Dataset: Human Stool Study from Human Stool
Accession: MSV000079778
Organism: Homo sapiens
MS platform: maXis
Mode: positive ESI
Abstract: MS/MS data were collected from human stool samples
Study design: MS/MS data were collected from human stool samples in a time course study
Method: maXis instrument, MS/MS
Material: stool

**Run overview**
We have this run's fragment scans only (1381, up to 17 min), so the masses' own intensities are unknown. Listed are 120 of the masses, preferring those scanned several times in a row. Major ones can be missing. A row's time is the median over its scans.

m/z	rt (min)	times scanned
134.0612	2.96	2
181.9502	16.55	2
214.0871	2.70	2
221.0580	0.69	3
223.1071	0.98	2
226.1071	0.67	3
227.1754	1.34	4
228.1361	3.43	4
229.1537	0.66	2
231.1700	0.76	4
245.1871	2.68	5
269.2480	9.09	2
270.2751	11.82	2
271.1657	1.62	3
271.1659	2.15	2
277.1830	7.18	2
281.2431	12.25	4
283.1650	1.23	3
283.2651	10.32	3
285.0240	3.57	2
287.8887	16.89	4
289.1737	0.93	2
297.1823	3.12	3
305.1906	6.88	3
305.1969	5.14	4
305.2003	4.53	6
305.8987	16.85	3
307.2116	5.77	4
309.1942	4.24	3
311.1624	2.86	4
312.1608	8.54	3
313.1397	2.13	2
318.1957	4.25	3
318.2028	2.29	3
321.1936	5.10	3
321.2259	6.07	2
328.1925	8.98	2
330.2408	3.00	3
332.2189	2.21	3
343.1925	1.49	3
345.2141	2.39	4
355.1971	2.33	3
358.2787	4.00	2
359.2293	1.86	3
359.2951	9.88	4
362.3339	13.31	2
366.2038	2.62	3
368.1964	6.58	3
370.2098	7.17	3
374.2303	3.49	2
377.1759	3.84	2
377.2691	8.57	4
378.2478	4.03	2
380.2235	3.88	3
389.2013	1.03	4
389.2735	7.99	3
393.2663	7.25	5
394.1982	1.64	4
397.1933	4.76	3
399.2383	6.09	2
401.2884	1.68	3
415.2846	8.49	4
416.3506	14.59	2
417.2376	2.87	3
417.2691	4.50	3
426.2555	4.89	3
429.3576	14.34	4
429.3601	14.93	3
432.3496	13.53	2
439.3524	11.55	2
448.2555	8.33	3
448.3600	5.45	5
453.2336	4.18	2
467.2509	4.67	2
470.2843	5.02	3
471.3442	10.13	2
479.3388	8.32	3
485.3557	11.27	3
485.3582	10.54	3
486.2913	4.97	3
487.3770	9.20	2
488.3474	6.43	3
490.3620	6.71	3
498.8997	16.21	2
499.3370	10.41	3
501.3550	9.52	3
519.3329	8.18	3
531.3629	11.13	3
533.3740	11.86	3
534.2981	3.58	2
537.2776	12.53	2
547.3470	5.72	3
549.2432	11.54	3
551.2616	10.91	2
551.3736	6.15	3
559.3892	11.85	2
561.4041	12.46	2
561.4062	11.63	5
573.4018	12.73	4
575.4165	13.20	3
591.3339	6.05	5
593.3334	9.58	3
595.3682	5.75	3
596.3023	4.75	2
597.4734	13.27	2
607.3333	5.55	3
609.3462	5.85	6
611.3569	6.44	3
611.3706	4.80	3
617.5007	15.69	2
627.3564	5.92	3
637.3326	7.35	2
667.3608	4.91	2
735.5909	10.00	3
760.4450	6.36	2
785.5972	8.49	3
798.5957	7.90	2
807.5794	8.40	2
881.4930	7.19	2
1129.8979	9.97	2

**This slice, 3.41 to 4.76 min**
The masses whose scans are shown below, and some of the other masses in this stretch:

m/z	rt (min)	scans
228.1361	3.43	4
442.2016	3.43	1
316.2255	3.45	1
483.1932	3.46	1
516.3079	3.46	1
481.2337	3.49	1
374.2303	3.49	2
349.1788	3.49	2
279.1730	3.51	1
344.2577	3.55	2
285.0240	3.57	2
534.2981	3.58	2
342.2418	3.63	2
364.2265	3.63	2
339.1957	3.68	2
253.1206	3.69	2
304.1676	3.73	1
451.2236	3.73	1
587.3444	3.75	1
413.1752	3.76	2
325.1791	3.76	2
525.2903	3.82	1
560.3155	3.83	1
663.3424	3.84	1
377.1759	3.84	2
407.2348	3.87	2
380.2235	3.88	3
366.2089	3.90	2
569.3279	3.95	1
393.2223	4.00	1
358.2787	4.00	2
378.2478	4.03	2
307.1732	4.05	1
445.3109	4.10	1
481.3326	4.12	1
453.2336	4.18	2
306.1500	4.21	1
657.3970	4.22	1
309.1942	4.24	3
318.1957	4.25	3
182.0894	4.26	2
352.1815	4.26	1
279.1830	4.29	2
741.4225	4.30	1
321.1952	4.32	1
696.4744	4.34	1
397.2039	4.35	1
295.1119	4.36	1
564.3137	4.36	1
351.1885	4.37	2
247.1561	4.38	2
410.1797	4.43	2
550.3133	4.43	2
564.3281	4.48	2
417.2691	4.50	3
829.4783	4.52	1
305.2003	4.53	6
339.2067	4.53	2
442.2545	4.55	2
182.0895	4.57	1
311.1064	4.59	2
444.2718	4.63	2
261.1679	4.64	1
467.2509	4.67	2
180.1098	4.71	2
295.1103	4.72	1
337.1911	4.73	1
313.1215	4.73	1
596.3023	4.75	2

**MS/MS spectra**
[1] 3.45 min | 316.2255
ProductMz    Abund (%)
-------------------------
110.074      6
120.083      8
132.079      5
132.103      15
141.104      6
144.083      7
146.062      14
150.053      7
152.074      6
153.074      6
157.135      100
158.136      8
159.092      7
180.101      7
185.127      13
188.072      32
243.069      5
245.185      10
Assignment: Tentative composition C15H30N3O4+. This scan alone may not settle the call.
Ranked candidates for C15H29N3O4 [M+H]+: Ala-Ile-Ile, CCC(C)C(NC(=O)C(NC(=O)C(C)N)C(C)CC)C(=O)O (0.09); Leu-Ala-Leu, CC(C)CC(N)C(=O)NC(C)C(=O)NC(CC(C)C)C(=O)O (0.08); Ala-Leu-Leu, CC(C)CC(NC(=O)C(CC(C)C)NC(=O)C(C)N)C(=O)O (0.08); Ala-Leu-Ile, CCC(C)C(NC(=O)C(CC(C)C)NC(=O)C(C)N)C(=O)O (0.06); Ala-Ile-Leu, CCC(C)C(NC(=O)C(C)N)C(=O)NC(CC(C)C)C(=O)O (0.05); other (0.64)
Annotated peaks: 120.083 = C8H10N+; 132.103 = C6H14NO2+ (C9H16N2O2 lost); 141.104 = C7H13N2O+ (C8H17NO3 lost); 144.083 = C10H10N+; 146.062 = C9H8NO+; 150.053 = C3H8N3O4+ (C12H22 lost); 157.135 = C8H17N2O+ (C7H13NO3 lost); 159.092 = C10H11N2+; 185.127 = C9H17N2O2+ (C6H13NO2 lost); 245.185 = C12H25N2O3+ (C3H5NO lost)

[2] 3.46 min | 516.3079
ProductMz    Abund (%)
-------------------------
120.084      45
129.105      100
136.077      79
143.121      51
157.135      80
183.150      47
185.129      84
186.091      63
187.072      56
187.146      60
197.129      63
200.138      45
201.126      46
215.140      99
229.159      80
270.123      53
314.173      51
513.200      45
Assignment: Tentative composition C22H46NO12+. This scan alone may not settle the call. Some main peaks are unassigned, so the spectrum may be mixed.

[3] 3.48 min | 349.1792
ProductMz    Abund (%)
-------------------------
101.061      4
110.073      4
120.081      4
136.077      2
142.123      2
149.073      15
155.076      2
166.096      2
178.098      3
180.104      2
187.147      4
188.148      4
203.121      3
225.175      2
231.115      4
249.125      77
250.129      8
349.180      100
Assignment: Tentative composition C18H25N2O5+. This scan alone may not settle the call.
Annotated peaks: 101.061 = C5H9O2+; 120.081 = C8H10N+; 187.147 = C14H19+ (C4H6N2O5 lost); 203.121 = C12H15N2O+ (C6H10O4 lost); 231.115 = C13H15N2O2+ (C5H10O3 lost); 249.125 = C13H17N2O3+ (C5H8O2 lost); 349.180 = precursor

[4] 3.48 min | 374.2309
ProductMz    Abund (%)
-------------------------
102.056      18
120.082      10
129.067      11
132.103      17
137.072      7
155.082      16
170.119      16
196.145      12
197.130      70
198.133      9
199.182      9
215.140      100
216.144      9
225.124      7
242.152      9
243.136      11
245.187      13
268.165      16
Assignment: Ion C17H32N3O6+, likely [M+H]+ of C17H31N3O6; structure open. This scan alone may not settle the call.
Annotated peaks: 102.056 = C4H8NO2+; 120.082 = C8H10N+; 129.067 = C5H9N2O2+; 132.103 = C6H14NO2+; 137.072 = C7H9N2O+; 155.082 = C7H11N2O2+; 170.119 = C9H16NO2+; 196.145 = C10H18N3O+ (C7H14O5 lost); 197.130 = C10H17N2O2+ (C7H15NO4 lost); 199.182 = C11H23N2O+ (C6H9NO5 lost); 215.140 = C10H19N2O3+ (C7H13NO3 lost); 225.124 = C11H17N2O3+ (C6H15NO3 lost); 245.187 = C12H25N2O3+ (C5H7NO3 lost); 268.165 = C13H22N3O3+ (C4H10O3 lost)

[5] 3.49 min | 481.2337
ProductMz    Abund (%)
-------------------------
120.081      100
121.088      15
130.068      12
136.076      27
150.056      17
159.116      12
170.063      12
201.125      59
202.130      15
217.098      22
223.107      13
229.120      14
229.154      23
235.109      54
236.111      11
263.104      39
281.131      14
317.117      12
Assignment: Ion C22H33N4O8+, likely [M+H]+ of C22H32N4O8; structure open.
Ranked candidates for C22H32N4O8 [M+H]+: CCC(C)C(NC(=O)C(CO)NC(=O)C(Cc1ccccc1)NC(=O)C(N)CC(=O)O)C(=O)O (0.07); CC(C)CC(NC(=O)C(CC(=O)O)NC(=O)C(N)Cc1ccccc1)C(=O)NC(CO)C(=O)O (in silico) (0.04); CC(C)CC(NC(=O)C(Cc1ccccc1)NC(=O)C(N)CC(=O)O)C(=O)NC(CO)C(=O)O (in silico) (0.03); other (0.86)
Annotated peaks: 120.081 = C8H10N+; 136.076 = C8H10NO+; 150.056 = C8H8NO2+; 159.116 = C12H15+; 201.125 = C9H17N2O3+; 217.098 = C12H13N2O2+; 223.107 = C11H15N2O3+; 229.154 = C11H21N2O3+; 235.109 = C12H15N2O3+; 263.104 = C13H15N2O4+

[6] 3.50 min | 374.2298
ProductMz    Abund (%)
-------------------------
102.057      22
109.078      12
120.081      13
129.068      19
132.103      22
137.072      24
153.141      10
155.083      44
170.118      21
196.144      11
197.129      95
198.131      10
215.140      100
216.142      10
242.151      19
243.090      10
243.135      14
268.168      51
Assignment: Ion C17H32N3O6+, likely [M+H]+ of C17H31N3O6; structure open.
Annotated peaks: 102.057 = C4H8NO2+; 109.078 = C6H9N2+; 120.081 = C8H10N+; 129.068 = C5H9N2O2+; 132.103 = C6H14NO2+; 137.072 = C7H9N2O+; 155.083 = C7H11N2O2+; 170.118 = C9H16NO2+; 196.144 = C10H18N3O+ (C7H14O5 lost); 197.129 = C10H17N2O2+ (C7H15NO4 lost); 215.140 = C10H19N2O3+ (C7H13NO3 lost); 242.151 = C11H20N3O3+ (C6H12O3 lost); 243.135 = C11H19N2O4+ (C6H13NO2 lost); 268.168 = C13H22N3O3+ (C4H10O3 lost)

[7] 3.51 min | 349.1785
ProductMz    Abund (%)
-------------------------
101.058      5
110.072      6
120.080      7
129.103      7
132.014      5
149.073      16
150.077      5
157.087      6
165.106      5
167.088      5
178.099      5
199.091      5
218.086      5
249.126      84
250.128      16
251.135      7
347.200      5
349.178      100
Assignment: Ion C18H25N2O5+, likely [M+H]+ of C18H24N2O5; structure open. This scan alone may not settle the call.
Annotated peaks: 101.058 = C5H9O2+; 120.080 = C8H10N+; 129.103 = C6H13N2O+; 149.073 = C8H9N2O+; 157.087 = C8H13O3+ (C10H12N2O2 lost); 167.088 = C13H11+ (C5H14N2O5 lost); 249.126 = C13H17N2O3+ (C5H8O2 lost); 349.178 = precursor

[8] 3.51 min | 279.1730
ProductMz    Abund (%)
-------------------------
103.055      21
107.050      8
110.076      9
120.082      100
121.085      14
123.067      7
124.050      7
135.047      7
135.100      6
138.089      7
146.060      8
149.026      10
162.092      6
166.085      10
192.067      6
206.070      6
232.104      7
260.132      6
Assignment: Ion C15H23N2O3+, likely [M+H]+ of C15H22N2O3; structure open.
Annotated peaks: 103.055 = C8H7+ (C7H16N2O3 lost); 107.050 = C7H7O+ (C8H16N2O2 lost); 120.082 = C8H10N+ (C7H13NO3 lost); 135.100 = C6H15O3+ (C9H8N2 lost); 146.060 = C9H8NO+ (C6H15NO2 lost); 162.092 = C10H12NO+ (C5H11NO2 lost); 166.085 = C9H12NO2+ (C6H11NO lost); 192.067 = C10H10NO3+ (C5H13N lost)

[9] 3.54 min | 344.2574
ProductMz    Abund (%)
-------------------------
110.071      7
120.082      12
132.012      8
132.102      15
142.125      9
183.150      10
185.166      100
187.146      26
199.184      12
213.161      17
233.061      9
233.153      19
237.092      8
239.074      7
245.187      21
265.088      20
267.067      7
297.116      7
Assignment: Tentative composition C17H34N3O4+.
Ranked candidates for C17H33N3O4 [M+H]+: Val-Ile-Ile, CCC(C)C(NC(=O)C(NC(=O)C(N)C(C)C)C(C)CC)C(=O)O (0.22); Val-Leu-Ile, CCC(C)C(NC(=O)C(CC(C)C)NC(=O)C(N)C(C)C)C(=O)O (0.17); Val-Ile-Leu, CCC(C)C(NC(=O)C(N)C(C)C)C(=O)NC(CC(C)C)C(=O)O (0.07); other (0.54)
Annotated peaks: 110.071 = C5H8N3+; 120.082 = C8H10N+; 132.102 = C6H14NO2+; 183.150 = C10H19N2O+ (C7H15NO3 lost); 185.166 = C10H21N2O+ (C7H13NO3 lost); 187.146 = C9H19N2O2+ (C8H15NO2 lost); 213.161 = C11H21N2O2+ (C6H13NO2 lost); 233.153 = C15H21O2+; 245.187 = C12H25N2O3+ (C5H9NO lost)

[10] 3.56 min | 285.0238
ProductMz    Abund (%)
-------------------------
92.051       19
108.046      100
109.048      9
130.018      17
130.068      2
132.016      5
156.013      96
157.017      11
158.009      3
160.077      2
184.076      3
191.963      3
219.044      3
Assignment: [M+H]+ of C10H9ClN4O2S, probably Sulfachloropyridazine, Nc1ccc(S(=O)(=O)Nc2ccc(Cl)nn2)cc1.
Ranked candidates for C10H9ClN4O2S [M+H]+: Sulfachloropyridazine, Nc1ccc(S(=O)(=O)Nc2ccc(Cl)nn2)cc1 (0.82); Sulfaclozine, Nc1ccc(S(=O)(=O)Nc2cncc(Cl)n2)cc1 (0.06); other (0.12)
Annotated peaks: 92.051 = C6H6N+ (C4H4ClN3O2S lost); 156.013 = C6H6NO2S+ (C4H4ClN3 lost)

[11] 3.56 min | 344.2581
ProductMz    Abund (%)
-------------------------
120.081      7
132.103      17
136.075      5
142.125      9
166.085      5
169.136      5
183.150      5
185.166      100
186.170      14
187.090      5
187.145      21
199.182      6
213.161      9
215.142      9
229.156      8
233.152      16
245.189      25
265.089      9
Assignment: Ion C17H34N3O4+, likely [M+H]+ of C17H33N3O4; structure open. This scan alone may not settle the call.
Ranked candidates for C17H33N3O4 [M+H]+: Val-Ile-Ile, CCC(C)C(NC(=O)C(NC(=O)C(N)C(C)C)C(C)CC)C(=O)O (0.20); Val-Leu-Ile, CCC(C)C(NC(=O)C(CC(C)C)NC(=O)C(N)C(C)C)C(=O)O (0.10); Val-Ile-Leu, CCC(C)C(NC(=O)C(N)C(C)C)C(=O)NC(CC(C)C)C(=O)O (0.05); other (0.65)
Annotated peaks: 120.081 = C8H10N+; 132.103 = C6H14NO2+; 136.075 = C8H10NO+; 142.125 = C8H16NO+; 166.085 = C4H12N3O4+ (C13H22 lost); 183.150 = C10H19N2O+ (C7H15NO3 lost); 185.166 = C10H21N2O+ (C7H13NO3 lost); 187.145 = C9H19N2O2+ (C8H15NO2 lost); 199.182 = C11H23N2O+ (C6H11NO3 lost); 213.161 = C11H21N2O2+ (C6H13NO2 lost); 229.156 = C11H21N2O3+ (C6H13NO lost)

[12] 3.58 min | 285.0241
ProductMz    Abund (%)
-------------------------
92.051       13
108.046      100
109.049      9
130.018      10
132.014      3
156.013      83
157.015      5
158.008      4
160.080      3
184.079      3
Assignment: [M+H]+ of C10H9ClN4O2S, probably Sulfachloropyridazine, Nc1ccc(S(=O)(=O)Nc2ccc(Cl)nn2)cc1.
Ranked candidates for C10H9ClN4O2S [M+H]+: Sulfachloropyridazine, Nc1ccc(S(=O)(=O)Nc2ccc(Cl)nn2)cc1 (0.83); Sulfaclozine, Nc1ccc(S(=O)(=O)Nc2cncc(Cl)n2)cc1 (0.06); other (0.11)
Annotated peaks: 92.051 = C6H6N+ (C4H4ClN3O2S lost); 108.046 = C6H6NO+ (C4H4ClN3OS lost); 130.018 = C4H5ClN3+ (C6H5NO2S lost); 156.013 = C6H6NO2S+ (C4H4ClN3 lost)

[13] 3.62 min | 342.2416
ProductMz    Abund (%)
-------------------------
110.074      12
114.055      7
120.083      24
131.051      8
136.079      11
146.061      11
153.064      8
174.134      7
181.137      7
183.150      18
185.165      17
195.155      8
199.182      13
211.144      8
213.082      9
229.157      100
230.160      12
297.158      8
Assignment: [M+H]+ of C17H31N3O4; a weak lead is diprotin A, CCC(C)C(N)C(=O)N1CCCC1C(=O)NC(C(=O)O)C(C)CC or something close to it. This scan alone may not settle the call.
Ranked candidates for C17H31N3O4 [M+H]+: diprotin A, CCC(C)C(N)C(=O)N1CCCC1C(=O)NC(C(=O)O)C(C)CC (0.28); Ile-Pro-Leu, CCC(C)C(N)C(=O)N1CCCC1C(=O)NC(CC(C)C)C(=O)O (0.04); Ile-Leu-Pro, CCC(C)C(N)C(=O)NC(CC(C)C)C(=O)N1CCCC1C(=O)O (0.03); other (0.65)
Annotated peaks: 114.055 = C5H8NO2+; 120.083 = C8H10N+; 131.051 = C9H7O+; 146.061 = C9H8NO+; 183.150 = C10H19N2O+ (C7H13NO3 lost); 185.165 = C10H21N2O+ (C7H11NO3 lost); 199.182 = C11H23N2O+ (C6H9NO3 lost); 211.144 = C11H19N2O2+ (C6H13NO2 lost)

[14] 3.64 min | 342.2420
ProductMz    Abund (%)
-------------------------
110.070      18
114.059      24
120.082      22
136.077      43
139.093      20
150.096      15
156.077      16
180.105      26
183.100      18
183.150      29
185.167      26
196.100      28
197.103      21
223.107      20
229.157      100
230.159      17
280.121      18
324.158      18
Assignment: Ion formula C17H32N3O4+; adduct and structure open. This scan alone may not settle the call.

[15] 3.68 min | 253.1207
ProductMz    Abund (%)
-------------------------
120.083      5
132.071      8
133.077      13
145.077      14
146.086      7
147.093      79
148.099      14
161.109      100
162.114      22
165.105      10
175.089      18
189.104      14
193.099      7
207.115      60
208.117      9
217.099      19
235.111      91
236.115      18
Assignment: Ion C12H17N2O4+, likely [M+H]+ of C12H16N2O4; structure open.
Ranked candidates for C12H16N2O4 [M+H]+: 3-ethyl-2,5-pyrazinedipropanoic acid, CCc1nc(CCC(=O)O)cnc1CCC(=O)O (0.43); Cc1nc(CCC(=O)O)c(C)nc1CCC(=O)O (0.11); O=C(O)CCCc1cnc(CCCC(=O)O)cn1 (in silico) (0.03); other (0.43)
Annotated peaks: 133.077 = C8H9N2+ (C4H8O4 lost); 145.077 = C9H9N2+ (C3H8O4 lost); 147.093 = C9H11N2+ (C3H6O4 lost); 161.109 = C10H13N2+ (C2H4O4 lost); 175.089 = C10H11N2O+ (C2H6O3 lost); 189.104 = C11H13N2O+ (CH2O2 + H2O lost); 193.099 = C10H13N2O2+ (C2H4O2 lost); 207.115 = C11H15N2O2+ (CH2O2 lost); 217.099 = C12H13N2O2+ (2 H2O lost); 235.111 = C12H15N2O3+ (H2O lost)

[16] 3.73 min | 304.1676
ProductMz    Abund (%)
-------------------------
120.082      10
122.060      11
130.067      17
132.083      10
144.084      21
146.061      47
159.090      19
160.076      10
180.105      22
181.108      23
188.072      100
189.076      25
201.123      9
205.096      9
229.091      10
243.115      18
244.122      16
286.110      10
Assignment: [M+H]+ of C16H21N3O3; a weak lead is Val-trp, CC(C)C(N)C(=O)NC(Cc1c[nH]c2ccccc12)C(=O)O or something close to it.
Ranked candidates for C16H21N3O3 [M+H]+: Val-trp, CC(C)C(N)C(=O)NC(Cc1c[nH]c2ccccc12)C(=O)O (0.34); 2-(2-aminopentanoylamino)-3-(1H-indol-3-yl)propanoic acid, CCCC(N)C(=O)NC(Cc1c[nH]c2ccccc12)C(=O)O (0.04); other (0.62)
Annotated peaks: 120.082 = C8H10N+ (C8H12N2O3 lost); 122.060 = C7H8NO+ (C9H14N2O2 lost); 130.067 = C9H8N+ (C7H14N2O3 lost); 146.061 = C9H8NO+ (C7H14N2O2 lost); 159.090 = C10H11N2+ (C6H11NO3 lost); 160.076 = C10H10NO+ (C6H12N2O2 lost); 180.105 = C10H14NO2+ (C6H8N2O lost); 188.072 = C11H10NO2+ (C5H12N2O lost); 201.123 = C9H17N2O3+ (C7H5N lost); 205.096 = C11H13N2O2+ (C5H9NO lost); 243.115 = C14H15N2O2+ (C2H7NO lost)

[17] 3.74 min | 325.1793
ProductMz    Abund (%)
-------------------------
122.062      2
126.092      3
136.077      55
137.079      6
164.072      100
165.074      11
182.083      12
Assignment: Tentative composition C16H25N2O5+. This spectrum alone may not be enough to confirm it.
Annotated peaks: 136.077 = C8H10NO+ (C8H15NO4 lost); 164.072 = C9H10NO2+ (C7H15NO3 lost); 182.083 = C9H12NO3+ (C7H13NO2 lost)

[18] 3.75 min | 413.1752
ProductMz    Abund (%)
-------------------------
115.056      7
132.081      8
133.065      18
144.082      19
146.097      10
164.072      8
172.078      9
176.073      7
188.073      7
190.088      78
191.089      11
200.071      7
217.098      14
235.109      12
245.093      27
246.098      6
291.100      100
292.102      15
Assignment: Ion C22H25N2O6+, likely [M+H]+ of C22H24N2O6; structure open. Class: Carboxylic acids and derivatives.
Ranked candidates for C22H24N2O6 [M+H]+: O=C(O)CN1C(=O)C(NC(CC(O)c2ccccc2)C(=O)O)CCc2ccccc21 (in silico) (0.21); other (0.79)
Annotated peaks: 115.056 = C9H7+; 132.081 = C9H10N+; 133.065 = C9H9O+; 144.082 = C10H10N+; 146.097 = C10H12N+; 164.072 = C9H10NO2+; 176.073 = C10H10NO2+; 188.073 = C11H10NO2+; 190.088 = C11H12NO2+; 200.071 = C12H10NO2+; 217.098 = C12H13N2O2+ (C10H12O4 lost); 235.109 = C12H15N2O3+ (C10H10O3 lost); 245.093 = C13H13N2O3+ (C9H12O3 lost)

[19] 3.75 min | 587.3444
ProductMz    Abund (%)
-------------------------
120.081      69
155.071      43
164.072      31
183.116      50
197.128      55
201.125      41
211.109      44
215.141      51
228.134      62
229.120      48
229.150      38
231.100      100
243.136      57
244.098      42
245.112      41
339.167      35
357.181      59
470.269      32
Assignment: Ion C26H47N6O9+, likely [M+H]+ of C26H46N6O9; structure open. Class: Carboxylic acids and derivatives. This scan alone may not settle the call.
Annotated peaks: 120.081 = C8H10N+; 155.071 = C8H11O3+; 164.072 = C9H10NO2+; 183.116 = C14H15+; 197.128 = C10H17N2O2+; 201.125 = C9H17N2O3+; 211.109 = C10H15N2O3+; 228.134 = C10H18N3O3+; 244.098 = C14H14NO3+; 357.181 = C15H25N4O6+

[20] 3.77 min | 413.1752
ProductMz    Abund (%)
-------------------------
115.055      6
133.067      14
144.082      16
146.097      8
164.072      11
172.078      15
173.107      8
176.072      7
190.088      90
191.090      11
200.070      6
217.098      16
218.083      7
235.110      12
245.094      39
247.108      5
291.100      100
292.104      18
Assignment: Ion C22H25N2O6+, likely [M+H]+ of C22H24N2O6; structure open.
Ranked candidates for C22H24N2O6 [M+H]+: O=C(O)CN1C(=O)C(NC(CC(O)c2ccccc2)C(=O)O)CCc2ccccc21 (in silico) (0.21); other (0.79)
Annotated peaks: 115.055 = C9H7+; 133.067 = C9H9O+; 144.082 = C10H10N+; 146.097 = C10H12N+; 164.072 = C9H10NO2+; 172.078 = C11H10NO+; 173.107 = C11H13N2+; 176.072 = C10H10NO2+; 190.088 = C11H12NO2+; 200.070 = C12H10NO2+; 217.098 = C12H13N2O2+ (C10H12O4 lost); 218.083 = C12H12NO3+ (C10H13NO3 lost); 247.108 = C13H15N2O3+ (C9H10O3 lost)

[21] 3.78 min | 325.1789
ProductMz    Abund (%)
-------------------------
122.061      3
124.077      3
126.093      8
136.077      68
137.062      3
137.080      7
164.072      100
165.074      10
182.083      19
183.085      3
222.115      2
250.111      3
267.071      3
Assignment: Tentative composition C16H25N2O5+. This spectrum alone may not be enough to confirm it.
Annotated peaks: 126.093 = C7H12NO+ (C9H13NO4 lost); 136.077 = C8H10NO+ (C8H15NO4 lost); 164.072 = C9H10NO2+ (C7H15NO3 lost); 182.083 = C9H12NO3+ (C7H13NO2 lost)

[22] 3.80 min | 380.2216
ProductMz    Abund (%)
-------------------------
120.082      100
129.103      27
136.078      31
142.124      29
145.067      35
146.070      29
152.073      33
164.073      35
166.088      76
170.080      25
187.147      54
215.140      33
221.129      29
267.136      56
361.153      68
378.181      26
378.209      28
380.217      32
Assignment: Tentative composition C19H30N3O5+. This scan alone may not settle the call.
Ranked candidates for C19H29N3O5 [M+H]+: Thr-Leu-Phe, CC(C)CC(NC(=O)C(N)C(C)O)C(=O)NC(Cc1ccccc1)C(=O)O (0.13); Thr-Ile-Phe, CCC(C)C(NC(=O)C(N)C(C)O)C(=O)NC(Cc1ccccc1)C(=O)O (0.13); Thr-Phe-Leu, CC(C)CC(NC(=O)C(Cc1ccccc1)NC(=O)C(N)C(C)O)C(=O)O (0.04); Thr-Phe-Ile, CCC(C)C(NC(=O)C(Cc1ccccc1)NC(=O)C(N)C(C)O)C(=O)O (0.03); other (0.67)
Annotated peaks: 120.082 = C8H10N+; 129.103 = C6H13N2O+; 136.078 = C8H10NO+; 142.124 = C8H16NO+; 146.070 = C8H8N3+; 164.073 = C9H10NO2+; 166.088 = C9H12NO2+; 170.080 = C8H12NO3+; 215.140 = C10H19N2O3+ (C9H11NO2 lost); 221.129 = C12H17N2O2+ (C7H13NO3 lost); 380.217 = precursor

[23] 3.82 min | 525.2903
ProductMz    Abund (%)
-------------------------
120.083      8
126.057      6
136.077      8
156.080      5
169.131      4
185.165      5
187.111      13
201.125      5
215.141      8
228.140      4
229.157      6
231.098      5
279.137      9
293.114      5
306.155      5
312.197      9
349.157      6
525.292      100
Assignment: Ion formula C22H46NaO12+; adduct and structure open. Another ion of the same compound would help confirm this.

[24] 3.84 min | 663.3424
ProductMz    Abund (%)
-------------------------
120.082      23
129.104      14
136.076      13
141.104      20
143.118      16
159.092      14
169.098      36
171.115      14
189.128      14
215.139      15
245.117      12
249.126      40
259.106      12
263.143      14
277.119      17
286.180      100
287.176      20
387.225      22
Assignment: Ion C31H47N6O10+, likely [M+H]+ of C31H46N6O10; structure open. This scan alone may not settle the call.
Ranked candidates for C31H46N6O10 [M+H]+: CC(NC(=O)C1CCCN1C(=O)C(NC(=O)C(Cc1ccccc1)NC(=O)C(N)CCC(=O)O)C(C)O)C(=O)NC(C(=O)O)C(C)C (in silico) (0.15); other (0.85)
Annotated peaks: 120.082 = C8H10N+; 129.104 = C6H13N2O+; 136.076 = C8H10NO+; 141.104 = C7H13N2O+; 143.118 = C7H15N2O+; 159.092 = C10H11N2+; 169.098 = C8H13N2O2+; 189.128 = C13H17O+; 215.139 = C10H19N2O3+; 287.176 = C17H23N2O2+

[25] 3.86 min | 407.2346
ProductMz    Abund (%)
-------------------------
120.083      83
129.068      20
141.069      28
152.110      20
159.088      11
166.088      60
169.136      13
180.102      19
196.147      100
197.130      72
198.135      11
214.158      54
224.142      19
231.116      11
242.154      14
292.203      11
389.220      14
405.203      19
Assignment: Tentative composition C20H31N4O5+. This scan alone may not settle the call.
Annotated peaks: 120.083 = C8H10N+; 129.068 = C5H9N2O2+; 141.069 = C11H9+; 159.088 = C5H11N4O2+; 166.088 = C9H12NO2+; 169.136 = C9H17N2O+; 180.102 = C10H14NO2+; 197.130 = C10H17N2O2+; 231.116 = C18H15+; 242.154 = C16H20NO+ (C4H11N3O4 lost); 292.203 = C16H26N3O2+ (C4H5NO3 lost); 389.220 = C20H29N4O4+ (H2O lost)

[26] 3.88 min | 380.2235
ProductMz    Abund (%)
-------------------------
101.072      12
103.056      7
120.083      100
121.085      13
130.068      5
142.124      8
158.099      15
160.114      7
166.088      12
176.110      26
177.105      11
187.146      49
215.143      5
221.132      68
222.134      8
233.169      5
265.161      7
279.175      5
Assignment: Tentative composition C19H30N3O5+. This scan alone may not settle the call.
Ranked candidates for C19H29N3O5 [M+H]+: Thr-Leu-Phe, CC(C)CC(NC(=O)C(N)C(C)O)C(=O)NC(Cc1ccccc1)C(=O)O (0.13); Thr-Ile-Phe, CCC(C)C(NC(=O)C(N)C(C)O)C(=O)NC(Cc1ccccc1)C(=O)O (0.13); Thr-Phe-Leu, CC(C)CC(NC(=O)C(Cc1ccccc1)NC(=O)C(N)C(C)O)C(=O)O (0.04); Thr-Phe-Ile, CCC(C)C(NC(=O)C(Cc1ccccc1)NC(=O)C(N)C(C)O)C(=O)O (0.03); other (0.67)
Annotated peaks: 101.072 = C4H9N2O+; 103.056 = C8H7+; 120.083 = C8H10N+; 142.124 = C8H16NO+; 158.099 = C11H12N+; 160.114 = C11H14N+; 166.088 = C9H12NO2+; 187.146 = C9H19N2O2+ (C10H11NO3 lost); 215.143 = C15H19O+ (C4H11N3O4 lost); 221.132 = C17H17+

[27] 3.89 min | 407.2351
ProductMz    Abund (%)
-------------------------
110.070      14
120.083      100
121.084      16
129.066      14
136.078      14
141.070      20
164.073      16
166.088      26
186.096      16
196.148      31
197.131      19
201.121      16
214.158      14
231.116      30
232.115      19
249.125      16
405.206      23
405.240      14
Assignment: Tentative composition C20H31N4O5+. This scan alone may not settle the call.
Annotated peaks: 110.070 = C5H8N3+; 129.066 = C5H9N2O2+; 141.070 = C11H9+; 164.073 = C9H10NO2+; 166.088 = C9H12NO2+; 232.115 = C17H14N+; 249.125 = C13H17N2O3+ (C7H14N2O2 lost)

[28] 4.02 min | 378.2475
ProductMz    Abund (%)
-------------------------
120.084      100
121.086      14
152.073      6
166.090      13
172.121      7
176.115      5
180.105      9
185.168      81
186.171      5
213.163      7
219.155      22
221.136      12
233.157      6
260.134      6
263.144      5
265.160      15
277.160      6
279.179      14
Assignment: Tentative composition C22H36NO2S+.
Annotated peaks: 120.084 = C5H14NS+; 166.090 = C6H16NO2S+; 180.105 = C7H18NO2S+ (C15H18 lost); 213.163 = C16H21+ (C6H15NO2S lost); 233.157 = C12H25O2S+ (C10H11N lost); 263.144 = C16H23OS+ (C6H13NO lost); 265.160 = C16H25OS+ (C6H11NO lost); 277.160 = C17H25OS+ (C5H11NO lost); 279.179 = C17H27OS+ (C5H9NO lost)

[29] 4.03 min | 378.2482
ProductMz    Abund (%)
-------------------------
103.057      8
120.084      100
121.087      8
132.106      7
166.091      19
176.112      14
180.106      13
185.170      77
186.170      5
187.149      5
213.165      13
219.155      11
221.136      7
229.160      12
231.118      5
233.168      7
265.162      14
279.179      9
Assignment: Tentative composition C22H36NO2S+.
Annotated peaks: 103.057 = C5H11S+; 120.084 = C5H14NS+; 166.091 = C6H16NO2S+; 176.112 = C8H18NOS+; 180.106 = C7H18NO2S+ (C15H18 lost); 187.149 = C14H19+ (C8H17NO2S lost); 231.118 = C15H19S+ (C7H17NO2 lost); 265.162 = C16H25OS+ (C6H11NO lost); 279.179 = C17H27OS+ (C5H9NO lost)

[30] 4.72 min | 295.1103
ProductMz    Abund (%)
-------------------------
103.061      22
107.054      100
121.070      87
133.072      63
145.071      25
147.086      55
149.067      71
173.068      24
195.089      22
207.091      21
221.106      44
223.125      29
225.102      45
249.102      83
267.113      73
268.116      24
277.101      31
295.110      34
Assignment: Tentative composition C17H15N2O3+. This scan alone may not settle the call. Some main peaks are unassigned, so the spectrum may be mixed.

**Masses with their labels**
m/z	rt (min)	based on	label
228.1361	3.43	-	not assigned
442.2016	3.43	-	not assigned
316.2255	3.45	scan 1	tentatively C15H30N3O4+
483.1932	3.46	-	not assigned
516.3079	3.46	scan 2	tentatively C22H46NO12+ (the spectrum may be mixed)
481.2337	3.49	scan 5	probably C22H32N4O8 [M+H]+
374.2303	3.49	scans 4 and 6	probably C17H31N3O6 [M+H]+
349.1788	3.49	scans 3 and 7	probably C18H24N2O5 [M+H]+
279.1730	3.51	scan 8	probably C15H22N2O3 [M+H]+
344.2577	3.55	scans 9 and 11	probably C17H33N3O4 [M+H]+
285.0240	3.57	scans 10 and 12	likely Sulfachloropyridazine, C10H9ClN4O2S [M+H]+, often an added standard
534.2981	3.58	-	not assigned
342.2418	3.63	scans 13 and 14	tentatively diprotin A or an isomer, C17H31N3O4 [M+H]+
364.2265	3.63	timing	probably [M+Na]+ of the molecule that gives 342.2418 (tentatively diprotin A or an isomer)
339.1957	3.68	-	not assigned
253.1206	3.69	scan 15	probably C12H16N2O4 [M+H]+
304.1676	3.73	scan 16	tentatively Val-trp or an isomer, C16H21N3O3 [M+H]+
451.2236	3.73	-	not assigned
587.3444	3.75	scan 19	probably C26H46N6O9 [M+H]+
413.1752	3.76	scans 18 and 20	probably C22H24N2O6 [M+H]+
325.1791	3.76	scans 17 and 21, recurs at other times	tentatively C16H25N2O5+ (perhaps background, or a peak's tail)
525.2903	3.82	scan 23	probably C22H46NaO12+
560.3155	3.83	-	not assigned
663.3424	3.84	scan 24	probably C31H46N6O10 [M+H]+
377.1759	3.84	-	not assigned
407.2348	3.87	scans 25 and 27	tentatively C20H31N4O5+
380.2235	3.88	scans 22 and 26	tentatively C19H30N3O5+
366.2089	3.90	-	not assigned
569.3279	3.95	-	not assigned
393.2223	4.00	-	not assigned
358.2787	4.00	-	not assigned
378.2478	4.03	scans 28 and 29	tentatively C22H36NO2S+
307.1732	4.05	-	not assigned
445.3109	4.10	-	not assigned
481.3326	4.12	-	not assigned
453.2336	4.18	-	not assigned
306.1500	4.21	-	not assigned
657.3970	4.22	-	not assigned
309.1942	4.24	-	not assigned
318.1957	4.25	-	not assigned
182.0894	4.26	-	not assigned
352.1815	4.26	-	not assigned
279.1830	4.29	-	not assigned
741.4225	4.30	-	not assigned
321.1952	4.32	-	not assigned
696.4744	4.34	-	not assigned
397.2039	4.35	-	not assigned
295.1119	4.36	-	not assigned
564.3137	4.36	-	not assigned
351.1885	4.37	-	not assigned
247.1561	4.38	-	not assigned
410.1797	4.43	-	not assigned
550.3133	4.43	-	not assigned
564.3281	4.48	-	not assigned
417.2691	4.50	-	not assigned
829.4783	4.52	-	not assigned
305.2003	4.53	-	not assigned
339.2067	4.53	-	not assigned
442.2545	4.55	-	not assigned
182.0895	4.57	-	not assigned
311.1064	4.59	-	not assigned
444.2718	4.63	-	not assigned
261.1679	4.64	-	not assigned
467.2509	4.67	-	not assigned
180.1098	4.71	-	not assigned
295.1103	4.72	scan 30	tentatively C17H15N2O3+ (the spectrum may be mixed)
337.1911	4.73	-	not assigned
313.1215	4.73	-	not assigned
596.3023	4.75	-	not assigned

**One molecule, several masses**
- At 3.63 min, 2 masses probably come from one molecule, tentatively diprotin A or an isomer (C17H31N3O4): 342.2418 [M+H]+ and 364.2265 [M+Na]+.